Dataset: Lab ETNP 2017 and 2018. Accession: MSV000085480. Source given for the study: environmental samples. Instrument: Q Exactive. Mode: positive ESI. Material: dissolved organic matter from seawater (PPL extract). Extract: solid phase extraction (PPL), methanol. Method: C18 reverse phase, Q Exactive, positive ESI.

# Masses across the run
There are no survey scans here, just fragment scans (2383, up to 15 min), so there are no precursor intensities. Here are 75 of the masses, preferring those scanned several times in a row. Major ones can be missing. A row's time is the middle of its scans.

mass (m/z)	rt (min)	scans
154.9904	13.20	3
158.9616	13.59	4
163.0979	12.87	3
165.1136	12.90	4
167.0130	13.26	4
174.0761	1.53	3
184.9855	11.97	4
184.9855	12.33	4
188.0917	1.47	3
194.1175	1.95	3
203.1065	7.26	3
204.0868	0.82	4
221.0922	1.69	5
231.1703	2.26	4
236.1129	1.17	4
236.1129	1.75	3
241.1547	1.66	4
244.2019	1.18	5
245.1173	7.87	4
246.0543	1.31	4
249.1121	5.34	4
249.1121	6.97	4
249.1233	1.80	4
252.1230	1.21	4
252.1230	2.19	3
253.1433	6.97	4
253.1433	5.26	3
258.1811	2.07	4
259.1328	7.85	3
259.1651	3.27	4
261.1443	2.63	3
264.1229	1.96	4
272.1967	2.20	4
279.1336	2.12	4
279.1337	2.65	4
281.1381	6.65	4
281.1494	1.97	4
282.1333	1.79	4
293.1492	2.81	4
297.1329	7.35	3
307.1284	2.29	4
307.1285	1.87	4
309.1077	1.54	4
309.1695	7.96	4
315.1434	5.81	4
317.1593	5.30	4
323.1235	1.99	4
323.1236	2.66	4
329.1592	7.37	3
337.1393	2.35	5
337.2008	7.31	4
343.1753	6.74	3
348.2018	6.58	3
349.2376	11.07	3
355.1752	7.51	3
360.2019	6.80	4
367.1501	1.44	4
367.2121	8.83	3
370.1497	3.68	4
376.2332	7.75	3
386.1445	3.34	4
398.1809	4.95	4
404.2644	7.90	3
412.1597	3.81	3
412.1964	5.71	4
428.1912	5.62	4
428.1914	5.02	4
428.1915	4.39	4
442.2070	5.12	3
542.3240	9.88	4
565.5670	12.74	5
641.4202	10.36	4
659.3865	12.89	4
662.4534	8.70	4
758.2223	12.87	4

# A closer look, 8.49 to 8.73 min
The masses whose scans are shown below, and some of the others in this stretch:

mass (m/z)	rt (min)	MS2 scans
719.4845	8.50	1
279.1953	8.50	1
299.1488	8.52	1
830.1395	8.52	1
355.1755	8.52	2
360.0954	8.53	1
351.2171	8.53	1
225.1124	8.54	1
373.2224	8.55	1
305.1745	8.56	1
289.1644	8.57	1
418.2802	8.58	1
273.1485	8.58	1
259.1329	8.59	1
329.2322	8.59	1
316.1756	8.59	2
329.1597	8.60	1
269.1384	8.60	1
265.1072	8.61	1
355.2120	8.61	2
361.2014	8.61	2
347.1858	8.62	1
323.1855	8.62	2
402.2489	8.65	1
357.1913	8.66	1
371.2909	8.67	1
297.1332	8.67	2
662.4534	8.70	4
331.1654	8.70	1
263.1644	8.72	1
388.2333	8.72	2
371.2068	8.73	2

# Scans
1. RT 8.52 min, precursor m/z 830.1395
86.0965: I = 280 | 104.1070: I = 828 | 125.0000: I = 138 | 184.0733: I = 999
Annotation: Small ions: 104.1070 C5H14NO+, 86.0965 C5H12N+. Commonly read as 104.1070 (choline), though other structures fit. Formula: undetermined. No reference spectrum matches.

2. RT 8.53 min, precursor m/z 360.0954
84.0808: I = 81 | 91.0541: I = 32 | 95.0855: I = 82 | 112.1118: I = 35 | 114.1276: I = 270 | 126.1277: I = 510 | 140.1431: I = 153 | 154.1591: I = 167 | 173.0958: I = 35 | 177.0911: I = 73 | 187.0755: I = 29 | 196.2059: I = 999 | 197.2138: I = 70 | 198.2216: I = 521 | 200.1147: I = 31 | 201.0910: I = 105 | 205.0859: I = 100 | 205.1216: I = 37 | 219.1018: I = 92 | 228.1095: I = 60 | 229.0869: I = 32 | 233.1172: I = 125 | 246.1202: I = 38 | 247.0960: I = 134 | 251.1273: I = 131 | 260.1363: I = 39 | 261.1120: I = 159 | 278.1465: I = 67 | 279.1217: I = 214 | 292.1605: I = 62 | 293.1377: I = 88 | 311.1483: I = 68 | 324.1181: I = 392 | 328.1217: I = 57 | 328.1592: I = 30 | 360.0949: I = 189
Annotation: Losses from the precursor: HCl to 324.1181. Small ions: 154.1591 C10H20N+, 140.1431 C9H18N+, 126.1277 C8H16N+, 114.1276 C7H16N+, 95.0855 C7H11+, 84.0808 C5H10N+. Formula: undetermined. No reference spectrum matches.

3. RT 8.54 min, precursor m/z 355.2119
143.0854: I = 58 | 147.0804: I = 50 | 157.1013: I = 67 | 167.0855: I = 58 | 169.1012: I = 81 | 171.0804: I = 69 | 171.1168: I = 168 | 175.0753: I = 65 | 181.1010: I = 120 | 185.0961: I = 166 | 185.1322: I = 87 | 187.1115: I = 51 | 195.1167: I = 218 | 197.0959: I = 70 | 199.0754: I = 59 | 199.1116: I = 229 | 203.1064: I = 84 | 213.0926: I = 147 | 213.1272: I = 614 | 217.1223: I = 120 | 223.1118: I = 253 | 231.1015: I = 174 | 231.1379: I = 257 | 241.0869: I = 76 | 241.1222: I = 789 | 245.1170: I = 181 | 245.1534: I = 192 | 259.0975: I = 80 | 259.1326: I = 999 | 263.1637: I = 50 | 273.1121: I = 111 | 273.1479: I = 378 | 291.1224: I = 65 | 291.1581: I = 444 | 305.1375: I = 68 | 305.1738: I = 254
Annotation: C19H31O6+; most likely C19H30O6 as [M+H]+. No structure assigned.
Peak formulas, by exact mass:
  143.0854 C11H11+
  147.0804 C10H11O+
  157.1013 C12H13+
  167.0855 C13H11+
  169.1012 C13H13+
  171.0804 C12H11O+
  171.1168 C13H15+
  175.0753 C11H11O2+
  181.1010 C14H13+
  185.0961 C13H13O+
  185.1322 C14H17+
  187.1115 C13H15O+
  195.1167 C15H15+
  223.1118 C16H15O+
  241.1222 C16H17O2+
  245.1534 C16H21O2+
  259.1326 C16H19O3+
  263.1637 C16H23O3+ loss of C3H8O3
  273.1479 C17H21O3+
  291.1581 C17H23O4+
  305.1738 C18H25O4+

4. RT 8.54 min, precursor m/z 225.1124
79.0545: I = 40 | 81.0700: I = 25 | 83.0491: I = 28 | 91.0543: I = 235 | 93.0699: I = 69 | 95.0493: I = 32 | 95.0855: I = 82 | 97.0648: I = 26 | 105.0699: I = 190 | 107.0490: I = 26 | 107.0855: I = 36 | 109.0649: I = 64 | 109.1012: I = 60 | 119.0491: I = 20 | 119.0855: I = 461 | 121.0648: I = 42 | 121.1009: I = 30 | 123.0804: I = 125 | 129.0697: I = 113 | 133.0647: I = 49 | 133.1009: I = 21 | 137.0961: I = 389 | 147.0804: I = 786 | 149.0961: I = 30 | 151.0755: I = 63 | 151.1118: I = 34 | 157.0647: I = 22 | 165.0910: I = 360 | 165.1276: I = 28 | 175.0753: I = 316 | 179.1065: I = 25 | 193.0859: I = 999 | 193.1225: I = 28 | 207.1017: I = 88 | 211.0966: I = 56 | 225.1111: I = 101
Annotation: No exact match. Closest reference: Genipin, COC(=O)C1=COC(O)C2C(CO)=CCC12 ([M+H-H2O]+ 209.0808), shifted by +16.0313 (+CH4). 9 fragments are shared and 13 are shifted. That gives C12H17O4+. Treat the relationship as a lead only.
Peak formulas, by exact mass:
  79.0545 C6H7+ loss of C6H10O4
  81.0700 C6H9+ loss of C6H8O4
  91.0543 C7H7+ loss of C5H10O4
  93.0699 C7H9+ loss of C5H8O4
  95.0493 C6H7O+ loss of C6H10O3
  95.0855 C7H11+ loss of C5H6O4
  97.0648 C6H9O+ loss of C6H8O3
  105.0699 C8H9+ loss of C4H8O4
  107.0490 C7H7O+ loss of C5H10O3
  107.0855 C8H11+ loss of C4H6O4
  109.0649 C7H9O+ loss of C5H8O3
  109.1012 C8H13+ loss of C4H4O4
  119.0491 C8H7O+ loss of C4H10O3
  119.0855 C9H11+ loss of C3H6O4
  121.0648 C8H9O+ loss of C4H8O3
  121.1009 C9H13+ loss of C3H4O4
  123.0804 C8H11O+ loss of C4H6O3
  133.0647 C9H9O+ loss of C3H8O3
  137.0961 C9H13O+ loss of C3H4O3
  147.0804 C10H11O+ loss of C2H6O3
  149.0961 C10H13O+ loss of C2H4O3
  151.1118 C10H15O+ loss of C2H2O3
  165.0910 C10H13O2+ loss of C2H4O2
  175.0753 C11H11O2+
  179.1065 C11H15O2+ loss of CH2O2
  193.0859 C11H13O3+ loss of CH4O
  207.1017 C12H15O3+ loss of H2O
  211.0966 C11H15O4+ loss of CH2
  225.1111 C12H17O4+ (precursor)

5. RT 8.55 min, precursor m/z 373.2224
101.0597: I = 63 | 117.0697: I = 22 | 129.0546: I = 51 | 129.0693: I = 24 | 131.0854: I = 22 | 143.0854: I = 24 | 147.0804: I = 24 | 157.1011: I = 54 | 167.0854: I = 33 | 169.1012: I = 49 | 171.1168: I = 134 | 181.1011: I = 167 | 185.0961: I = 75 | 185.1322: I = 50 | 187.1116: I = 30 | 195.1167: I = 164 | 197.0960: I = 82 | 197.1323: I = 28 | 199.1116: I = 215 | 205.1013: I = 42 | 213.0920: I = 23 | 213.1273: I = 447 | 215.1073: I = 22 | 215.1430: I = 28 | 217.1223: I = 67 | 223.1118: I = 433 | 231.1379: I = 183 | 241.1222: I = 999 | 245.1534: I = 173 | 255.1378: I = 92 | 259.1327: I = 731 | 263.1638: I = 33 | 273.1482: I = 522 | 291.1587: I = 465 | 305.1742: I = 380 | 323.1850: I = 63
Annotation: C19H33O7+; most likely C19H32O7 as [M+H]+. No structure assigned.
Peak formulas, by exact mass:
  101.0597 C5H9O2+
  129.0546 C6H9O3+
  157.1011 C12H13+
  169.1012 C13H13+
  171.1168 C13H15+
  181.1011 C14H13+
  185.0961 C13H13O+
  185.1322 C14H17+
  195.1167 C15H15+
  197.0960 C14H13O+
  199.1116 C14H15O+
  205.1013 C16H13+
  241.1222 C16H17O2+
  245.1534 C16H21O2+
  255.1378 C17H19O2+
  259.1327 C16H19O3+
  273.1482 C17H21O3+
  291.1587 C17H23O4+
  305.1742 C18H25O4+
  323.1850 C18H27O5+

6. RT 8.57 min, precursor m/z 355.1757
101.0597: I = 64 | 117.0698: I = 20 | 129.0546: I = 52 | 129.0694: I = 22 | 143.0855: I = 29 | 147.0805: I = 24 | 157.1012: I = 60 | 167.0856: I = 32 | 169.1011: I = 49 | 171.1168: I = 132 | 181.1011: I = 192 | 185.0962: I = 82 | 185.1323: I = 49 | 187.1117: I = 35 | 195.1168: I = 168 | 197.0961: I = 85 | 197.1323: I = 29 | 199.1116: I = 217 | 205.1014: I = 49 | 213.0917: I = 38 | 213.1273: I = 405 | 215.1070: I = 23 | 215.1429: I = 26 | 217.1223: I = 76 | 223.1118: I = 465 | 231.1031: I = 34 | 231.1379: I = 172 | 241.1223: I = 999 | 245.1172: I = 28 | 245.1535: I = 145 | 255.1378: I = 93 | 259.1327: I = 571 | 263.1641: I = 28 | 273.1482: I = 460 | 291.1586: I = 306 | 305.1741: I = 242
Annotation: C18H27O7+; most likely C18H26O7 as [M+H]+. No structure assigned.
Peak formulas, by exact mass:
  101.0597 C5H9O2+
  129.0546 C6H9O3+
  157.1012 C12H13+ loss of C6H14O7
  169.1011 C13H13+
  171.1168 C13H15+ loss of C5H12O7
  181.1011 C14H13+
  185.0962 C13H13O+
  185.1323 C14H17+ loss of C4H10O7
  195.1168 C15H15+
  205.1014 C16H13+
  213.1273 C15H17O+
  217.1223 C14H17O2+ loss of C4H10O5
  223.1118 C16H15O+
  231.1379 C15H19O2+ loss of C3H8O5
  241.1223 C16H17O2+
  245.1535 C16H21O2+ loss of C2H6O5
  255.1378 C17H19O2+
  259.1327 C16H19O3+
  273.1482 C17H21O3+
  291.1586 C17H23O4+ loss of CH2O2 + H2O

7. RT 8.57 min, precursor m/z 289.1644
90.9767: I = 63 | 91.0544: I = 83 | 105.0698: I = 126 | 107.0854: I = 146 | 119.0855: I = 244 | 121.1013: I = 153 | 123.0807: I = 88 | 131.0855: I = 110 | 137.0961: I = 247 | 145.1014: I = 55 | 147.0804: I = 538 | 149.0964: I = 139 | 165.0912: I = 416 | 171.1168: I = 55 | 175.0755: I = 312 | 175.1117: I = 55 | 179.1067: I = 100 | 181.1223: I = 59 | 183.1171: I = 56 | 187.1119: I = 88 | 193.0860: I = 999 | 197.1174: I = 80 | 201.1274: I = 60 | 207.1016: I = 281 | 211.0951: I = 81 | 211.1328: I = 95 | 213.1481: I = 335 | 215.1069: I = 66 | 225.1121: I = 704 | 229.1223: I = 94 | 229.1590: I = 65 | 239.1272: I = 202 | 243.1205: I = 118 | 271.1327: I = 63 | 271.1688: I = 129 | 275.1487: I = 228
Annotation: Tentatively trimethyl octane-1,1,8-tricarboxylate, COC(=O)CCCCCCCC(C(=O)OC)C(=O)OC or a related isomer (C14H24O6, [M+H]+).
Chance of each structure for C14H24O6 [M+H]+:
  trimethyl octane-1,1,8-tricarboxylate, COC(=O)CCCCCCCC(C(=O)OC)C(=O)OC: 13%
  not listed: 87%
Peak formulas, by exact mass:
  91.0544 C7H7+
  105.0698 C8H9+
  107.0854 C8H11+ loss of C6H14O6
  119.0855 C9H11+
  121.1013 C9H13+ loss of C5H12O6
  123.0807 C8H11O+ loss of C6H14O5
  131.0855 C10H11+
  137.0961 C9H13O+ loss of C5H12O5
  145.1014 C11H13+
  147.0804 C10H11O+
  149.0964 C10H13O+
  171.1168 C13H15+
  175.0755 C11H11O2+
  175.1117 C12H15O+
  179.1067 C11H15O2+
  181.1223 C11H17O2+ loss of C3H8O4
  187.1119 C13H15O+
  193.0860 C11H13O3+
  197.1174 C11H17O3+ loss of C3H8O3
  207.1016 C12H15O3+
  211.1328 C12H19O3+ loss of C2H6O3
  213.1481 C12H21O3+ loss of C2H4O3
  225.1121 C12H17O4+
  239.1272 C13H19O4+
  275.1487 C13H23O6+ loss of CH2

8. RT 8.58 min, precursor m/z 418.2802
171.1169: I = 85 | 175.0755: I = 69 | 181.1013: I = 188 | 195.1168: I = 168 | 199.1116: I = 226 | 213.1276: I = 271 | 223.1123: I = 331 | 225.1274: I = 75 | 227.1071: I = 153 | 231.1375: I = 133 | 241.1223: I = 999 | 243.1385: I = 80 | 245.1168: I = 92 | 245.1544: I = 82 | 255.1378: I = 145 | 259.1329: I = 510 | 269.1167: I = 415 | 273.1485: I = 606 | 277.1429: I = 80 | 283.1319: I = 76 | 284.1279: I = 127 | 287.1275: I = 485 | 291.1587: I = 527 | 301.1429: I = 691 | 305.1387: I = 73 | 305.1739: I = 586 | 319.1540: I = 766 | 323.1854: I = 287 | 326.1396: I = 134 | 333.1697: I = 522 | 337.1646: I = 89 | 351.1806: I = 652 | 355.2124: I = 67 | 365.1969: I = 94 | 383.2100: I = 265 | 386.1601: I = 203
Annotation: Small ions: 171.1169 C13H15+. Formula: undetermined. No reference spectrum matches.

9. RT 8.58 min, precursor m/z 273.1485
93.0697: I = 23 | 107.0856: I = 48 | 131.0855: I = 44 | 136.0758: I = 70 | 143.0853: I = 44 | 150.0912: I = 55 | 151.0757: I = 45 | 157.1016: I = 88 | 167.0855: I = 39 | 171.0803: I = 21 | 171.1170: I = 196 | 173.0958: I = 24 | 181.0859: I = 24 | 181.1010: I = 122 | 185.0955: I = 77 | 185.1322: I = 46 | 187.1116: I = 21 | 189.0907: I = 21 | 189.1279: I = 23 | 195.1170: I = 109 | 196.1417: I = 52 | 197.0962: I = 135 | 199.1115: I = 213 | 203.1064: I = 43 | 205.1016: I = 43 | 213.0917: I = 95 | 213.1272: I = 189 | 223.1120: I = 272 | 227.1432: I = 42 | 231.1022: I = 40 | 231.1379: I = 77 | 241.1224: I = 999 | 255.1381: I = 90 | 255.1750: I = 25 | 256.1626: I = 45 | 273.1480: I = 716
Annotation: The ion is C17H21O3+.
Peak formulas, by exact mass:
  107.0856 C8H11+ loss of C9H10O3
  131.0855 C10H11+ loss of C7H10O3
  143.0853 C11H11+ loss of C6H10O3
  151.0757 C9H11O2+ loss of C8H10O
  157.1016 C12H13+ loss of C5H8O3
  171.1170 C13H15+ loss of C4H6O3
  181.1010 C14H13+ loss of C3H8O3
  185.0955 C13H13O+ loss of C4H8O2
  185.1322 C14H17+ loss of C3H4O3
  195.1170 C15H15+ loss of C2H6O3
  197.0962 C14H13O+ loss of C3H8O2
  199.1115 C14H15O+ loss of C3H6O2
  203.1064 C13H15O2+ loss of C4H6O
  205.1016 C16H13+
  213.0917 C14H13O2+ loss of C3H8O
  213.1272 C15H17O+ loss of C2H4O2
  223.1120 C16H15O+
  227.1432 C16H19O+ loss of CH2O2
  231.1379 C15H19O2+ loss of C2H2O
  241.1224 C16H17O2+ loss of CH4O
  255.1381 C17H19O2+ loss of H2O
  273.1480 C17H21O3+ (precursor)

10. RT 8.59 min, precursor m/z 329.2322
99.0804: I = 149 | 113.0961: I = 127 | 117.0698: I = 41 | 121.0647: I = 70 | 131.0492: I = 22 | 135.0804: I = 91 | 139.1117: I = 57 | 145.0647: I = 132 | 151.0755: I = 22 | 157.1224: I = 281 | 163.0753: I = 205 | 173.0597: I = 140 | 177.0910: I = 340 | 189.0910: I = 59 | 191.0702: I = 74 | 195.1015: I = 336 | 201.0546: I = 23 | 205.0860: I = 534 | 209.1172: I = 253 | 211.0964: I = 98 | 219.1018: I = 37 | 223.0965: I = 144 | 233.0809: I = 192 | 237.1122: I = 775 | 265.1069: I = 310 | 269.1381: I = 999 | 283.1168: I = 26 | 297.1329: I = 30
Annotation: Small ions: 157.1224 C9H17O2+, 139.1117 C9H15O+, 121.0647 C8H9O+, 113.0961 C7H13O+, 99.0804 C6H11O+. Formula: undetermined. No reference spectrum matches.

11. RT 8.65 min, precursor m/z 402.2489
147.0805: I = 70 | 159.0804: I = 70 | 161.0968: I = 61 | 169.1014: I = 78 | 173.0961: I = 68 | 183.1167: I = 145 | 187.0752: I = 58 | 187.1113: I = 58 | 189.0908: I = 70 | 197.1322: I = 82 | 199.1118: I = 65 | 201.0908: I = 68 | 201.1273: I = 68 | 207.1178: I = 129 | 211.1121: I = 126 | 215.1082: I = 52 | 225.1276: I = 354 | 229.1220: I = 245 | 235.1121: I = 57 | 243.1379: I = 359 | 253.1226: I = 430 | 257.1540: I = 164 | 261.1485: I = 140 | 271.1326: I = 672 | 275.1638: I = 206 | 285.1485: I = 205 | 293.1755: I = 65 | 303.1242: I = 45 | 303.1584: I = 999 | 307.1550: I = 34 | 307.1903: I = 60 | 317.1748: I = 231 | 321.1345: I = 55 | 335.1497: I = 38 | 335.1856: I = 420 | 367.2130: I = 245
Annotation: C20H36NO7+; most likely C20H32O7 as [M+NH4]+. No structure assigned.
Peak formulas, by exact mass:
  147.0805 C10H11O+
  159.0804 C11H11O+
  161.0968 C11H13O+
  169.1014 C13H13+
  173.0961 C12H13O+
  183.1167 C14H15+
  187.0752 C12H11O2+
  187.1113 C13H15O+
  189.0908 C12H13O2+
  197.1322 C15H17+
  199.1118 C14H15O+
  201.0908 C13H13O2+
  201.1273 C14H17O+
  211.1121 C15H15O+
  257.1540 C17H21O2+
  271.1326 C17H19O3+
  275.1638 C17H23O3+
  285.1485 C18H21O3+
  293.1755 C17H25O4+
  303.1584 C18H23O4+
  307.1903 C18H27O4+
  317.1748 C19H25O4+
  335.1856 C19H27O5+

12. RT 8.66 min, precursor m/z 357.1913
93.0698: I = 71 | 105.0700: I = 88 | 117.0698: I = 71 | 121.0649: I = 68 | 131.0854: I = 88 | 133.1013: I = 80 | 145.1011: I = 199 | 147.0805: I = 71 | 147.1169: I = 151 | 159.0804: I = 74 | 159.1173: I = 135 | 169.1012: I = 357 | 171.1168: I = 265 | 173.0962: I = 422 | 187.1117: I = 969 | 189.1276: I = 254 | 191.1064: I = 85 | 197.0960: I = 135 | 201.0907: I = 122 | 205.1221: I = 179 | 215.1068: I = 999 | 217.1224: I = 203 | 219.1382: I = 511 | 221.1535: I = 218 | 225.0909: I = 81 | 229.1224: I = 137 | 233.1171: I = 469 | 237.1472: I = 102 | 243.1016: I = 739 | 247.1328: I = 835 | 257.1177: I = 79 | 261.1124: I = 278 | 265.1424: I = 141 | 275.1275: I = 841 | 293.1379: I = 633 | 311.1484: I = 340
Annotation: C18H29O7+; most likely C18H28O7 as [M+H]+. No structure assigned.
Peak formulas, by exact mass:
  93.0698 C7H9+
  105.0700 C8H9+
  117.0698 C9H9+
  121.0649 C8H9O+
  131.0854 C10H11+
  133.1013 C10H13+
  145.1011 C11H13+
  147.0805 C10H11O+
  147.1169 C11H15+
  159.0804 C11H11O+
  159.1173 C12H15+ loss of C6H14O7
  169.1012 C13H13+
  171.1168 C13H15+
  173.0962 C12H13O+
  187.1117 C13H15O+
  189.1276 C13H17O+ loss of C5H12O6
  191.1064 C12H15O2+ loss of C6H14O5
  205.1221 C13H17O2+ loss of C5H12O5
  219.1382 C14H19O2+ loss of C4H10O5
  221.1535 C14H21O2+ loss of C4H8O5
  225.0909 C15H13O2+
  229.1224 C15H17O2+
  243.1016 C15H15O3+
  247.1328 C15H19O3+
  257.1177 C16H17O3+
  261.1124 C15H17O4+
  265.1424 C15H21O4+ loss of C3H8O3
  275.1275 C16H19O4+
  293.1379 C16H21O5+
  311.1484 C16H23O6+ loss of C2H6O

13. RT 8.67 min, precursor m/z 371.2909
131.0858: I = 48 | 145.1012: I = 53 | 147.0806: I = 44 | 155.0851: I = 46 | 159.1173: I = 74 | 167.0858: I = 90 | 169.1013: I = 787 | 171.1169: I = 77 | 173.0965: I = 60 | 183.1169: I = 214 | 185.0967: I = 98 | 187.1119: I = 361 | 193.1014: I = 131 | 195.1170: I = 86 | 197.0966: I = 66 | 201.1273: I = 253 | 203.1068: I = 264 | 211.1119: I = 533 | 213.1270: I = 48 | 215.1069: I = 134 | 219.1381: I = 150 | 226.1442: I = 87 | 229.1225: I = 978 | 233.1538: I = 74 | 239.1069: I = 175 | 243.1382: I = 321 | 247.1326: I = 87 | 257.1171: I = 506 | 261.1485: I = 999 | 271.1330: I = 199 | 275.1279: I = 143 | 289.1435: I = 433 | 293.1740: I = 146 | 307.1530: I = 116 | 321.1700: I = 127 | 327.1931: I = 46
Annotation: Small ions: 171.1169 C13H15+, 169.1013 C13H13+, 159.1173 C12H15+, 145.1012 C11H13+. Formula: undetermined. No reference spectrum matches.

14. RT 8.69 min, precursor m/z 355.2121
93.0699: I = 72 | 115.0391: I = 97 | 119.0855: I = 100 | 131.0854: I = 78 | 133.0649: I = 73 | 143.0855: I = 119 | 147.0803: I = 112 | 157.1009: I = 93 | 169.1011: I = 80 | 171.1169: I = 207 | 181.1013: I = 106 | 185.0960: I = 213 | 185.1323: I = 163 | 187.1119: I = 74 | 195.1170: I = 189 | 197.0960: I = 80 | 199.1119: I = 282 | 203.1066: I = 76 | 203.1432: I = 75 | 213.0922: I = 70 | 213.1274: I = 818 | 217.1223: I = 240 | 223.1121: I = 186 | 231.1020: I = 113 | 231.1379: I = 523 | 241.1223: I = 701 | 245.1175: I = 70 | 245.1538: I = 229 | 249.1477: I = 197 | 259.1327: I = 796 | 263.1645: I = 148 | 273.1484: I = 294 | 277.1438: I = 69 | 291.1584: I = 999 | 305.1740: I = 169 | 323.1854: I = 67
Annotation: Elutes with scan 5, and together they fit one molecule, C19H32O7, as [M+H]+ there and [M+H-H2O]+ here. The ion is then C19H31O6+.
Peak formulas, by exact mass:
  93.0699 C7H9+
  115.0391 C5H7O3+
  119.0855 C9H11+
  131.0854 C10H11+
  133.0649 C9H9O+
  143.0855 C11H11+
  147.0803 C10H11O+
  157.1009 C12H13+
  169.1011 C13H13+
  171.1169 C13H15+
  181.1013 C14H13+
  185.0960 C13H13O+
  185.1323 C14H17+
  187.1119 C13H15O+
  195.1170 C15H15+
  203.1432 C14H19O+ loss of C5H12O5
  223.1121 C16H15O+
  241.1223 C16H17O2+
  245.1538 C16H21O2+
  249.1477 C15H21O3+ loss of C4H10O3
  259.1327 C16H19O3+
  263.1645 C16H23O3+ loss of C3H8O3
  273.1484 C17H21O3+
  277.1438 C16H21O4+
  291.1584 C17H23O4+
  305.1740 C18H25O4+
  323.1854 C18H27O5+ loss of CH4O

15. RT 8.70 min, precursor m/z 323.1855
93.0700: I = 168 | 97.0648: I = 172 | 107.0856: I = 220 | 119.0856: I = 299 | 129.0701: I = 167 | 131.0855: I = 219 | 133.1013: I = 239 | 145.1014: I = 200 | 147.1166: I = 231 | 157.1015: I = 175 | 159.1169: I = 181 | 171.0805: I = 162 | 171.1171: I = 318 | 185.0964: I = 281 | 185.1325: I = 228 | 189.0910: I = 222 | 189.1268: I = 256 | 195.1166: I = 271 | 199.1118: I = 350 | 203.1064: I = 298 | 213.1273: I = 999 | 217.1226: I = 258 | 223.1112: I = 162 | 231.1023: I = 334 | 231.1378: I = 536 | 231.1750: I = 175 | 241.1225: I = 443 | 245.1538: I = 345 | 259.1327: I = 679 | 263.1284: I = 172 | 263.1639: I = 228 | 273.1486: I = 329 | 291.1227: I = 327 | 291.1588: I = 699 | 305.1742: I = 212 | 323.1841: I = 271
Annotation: Ion formula probably C18H27O5+.
Peak formulas, by exact mass:
  93.0700 C7H9+
  97.0648 C6H9O+
  107.0856 C8H11+
  119.0856 C9H11+
  129.0701 C10H9+ loss of C8H18O5
  131.0855 C10H11+ loss of C8H16O5
  133.1013 C10H13+ loss of C8H14O5
  145.1014 C11H13+ loss of C7H14O5
  147.1166 C11H15+ loss of C7H12O5
  157.1015 C12H13+ loss of C6H14O5
  159.1169 C12H15+ loss of C6H12O5
  171.0805 C12H11O+
  171.1171 C13H15+ loss of C5H12O5
  185.1325 C14H17+ loss of C4H10O5
  189.0910 C12H13O2+ loss of C6H14O3
  189.1268 C13H17O+ loss of C5H10O4
  195.1166 C15H15+
  203.1064 C13H15O2+ loss of C5H12O3
  213.1273 C15H17O+
  217.1226 C14H17O2+ loss of C4H10O3
  223.1112 C16H15O+
  231.1378 C15H19O2+ loss of C3H8O3
  231.1750 C16H23O+ loss of C2H4O4
  241.1225 C16H17O2+
  245.1538 C16H21O2+ loss of C2H6O3
  259.1327 C16H19O3+
  263.1284 C15H19O4+ loss of C3H8O
  263.1639 C16H23O3+ loss of C2H4O2
  273.1486 C17H21O3+
  291.1588 C17H23O4+ loss of CH4O
  305.1742 C18H25O4+ loss of H2O
  323.1841 C18H27O5+ (precursor)

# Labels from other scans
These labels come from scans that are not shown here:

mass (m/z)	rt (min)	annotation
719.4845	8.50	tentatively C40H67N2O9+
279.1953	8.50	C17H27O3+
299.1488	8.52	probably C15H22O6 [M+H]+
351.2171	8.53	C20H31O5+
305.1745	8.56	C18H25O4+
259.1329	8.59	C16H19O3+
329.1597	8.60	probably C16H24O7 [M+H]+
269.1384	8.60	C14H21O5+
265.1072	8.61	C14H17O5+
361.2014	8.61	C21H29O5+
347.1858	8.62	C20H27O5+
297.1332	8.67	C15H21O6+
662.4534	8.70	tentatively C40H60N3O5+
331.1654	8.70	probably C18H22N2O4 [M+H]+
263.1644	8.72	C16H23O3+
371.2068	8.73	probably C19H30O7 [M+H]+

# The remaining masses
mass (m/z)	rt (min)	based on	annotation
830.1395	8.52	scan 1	unknown
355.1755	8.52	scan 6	probably C18H26O7 [M+H]+
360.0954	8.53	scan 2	unknown
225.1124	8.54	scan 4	C12H17O4+
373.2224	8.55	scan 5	probably C19H32O7 [M+H]+
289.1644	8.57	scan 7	tentatively trimethyl octane-1,1,8-tricarboxylate or an isomer, C14H24O6 [M+H]+, usually a lab contaminant
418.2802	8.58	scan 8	unknown
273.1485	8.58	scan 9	C17H21O3+
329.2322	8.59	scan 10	unknown
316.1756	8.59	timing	probably [M+NH4]+ of the molecule that gives 299.1488 (C15H22O6)
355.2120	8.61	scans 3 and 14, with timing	probably [M+H-H2O]+ of the molecule that gives 373.2224 (C19H32O7)
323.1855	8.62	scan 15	tentatively C18H27O5+
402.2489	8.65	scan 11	probably C20H32O7 [M+NH4]+
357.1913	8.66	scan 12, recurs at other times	probably C18H28O7 [M+H]+ (perhaps background, or a peak's tail)
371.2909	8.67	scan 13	unknown
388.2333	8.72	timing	probably [M+NH4]+ of the molecule that gives 371.2068 (C19H30O7)

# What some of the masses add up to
- At 8.52 min, 2 masses probably come from one molecule, C15H22O6: 299.1488 [M+H]+ and 316.1756 [M+NH4]+.
- At 8.55 min, 2 masses probably come from one molecule, C19H32O7: 373.2224 [M+H]+ and 355.2120 [M+H-H2O]+.
- At 8.73 min, 2 masses probably come from one molecule, C19H30O7: 371.2068 [M+H]+ and 388.2333 [M+NH4]+.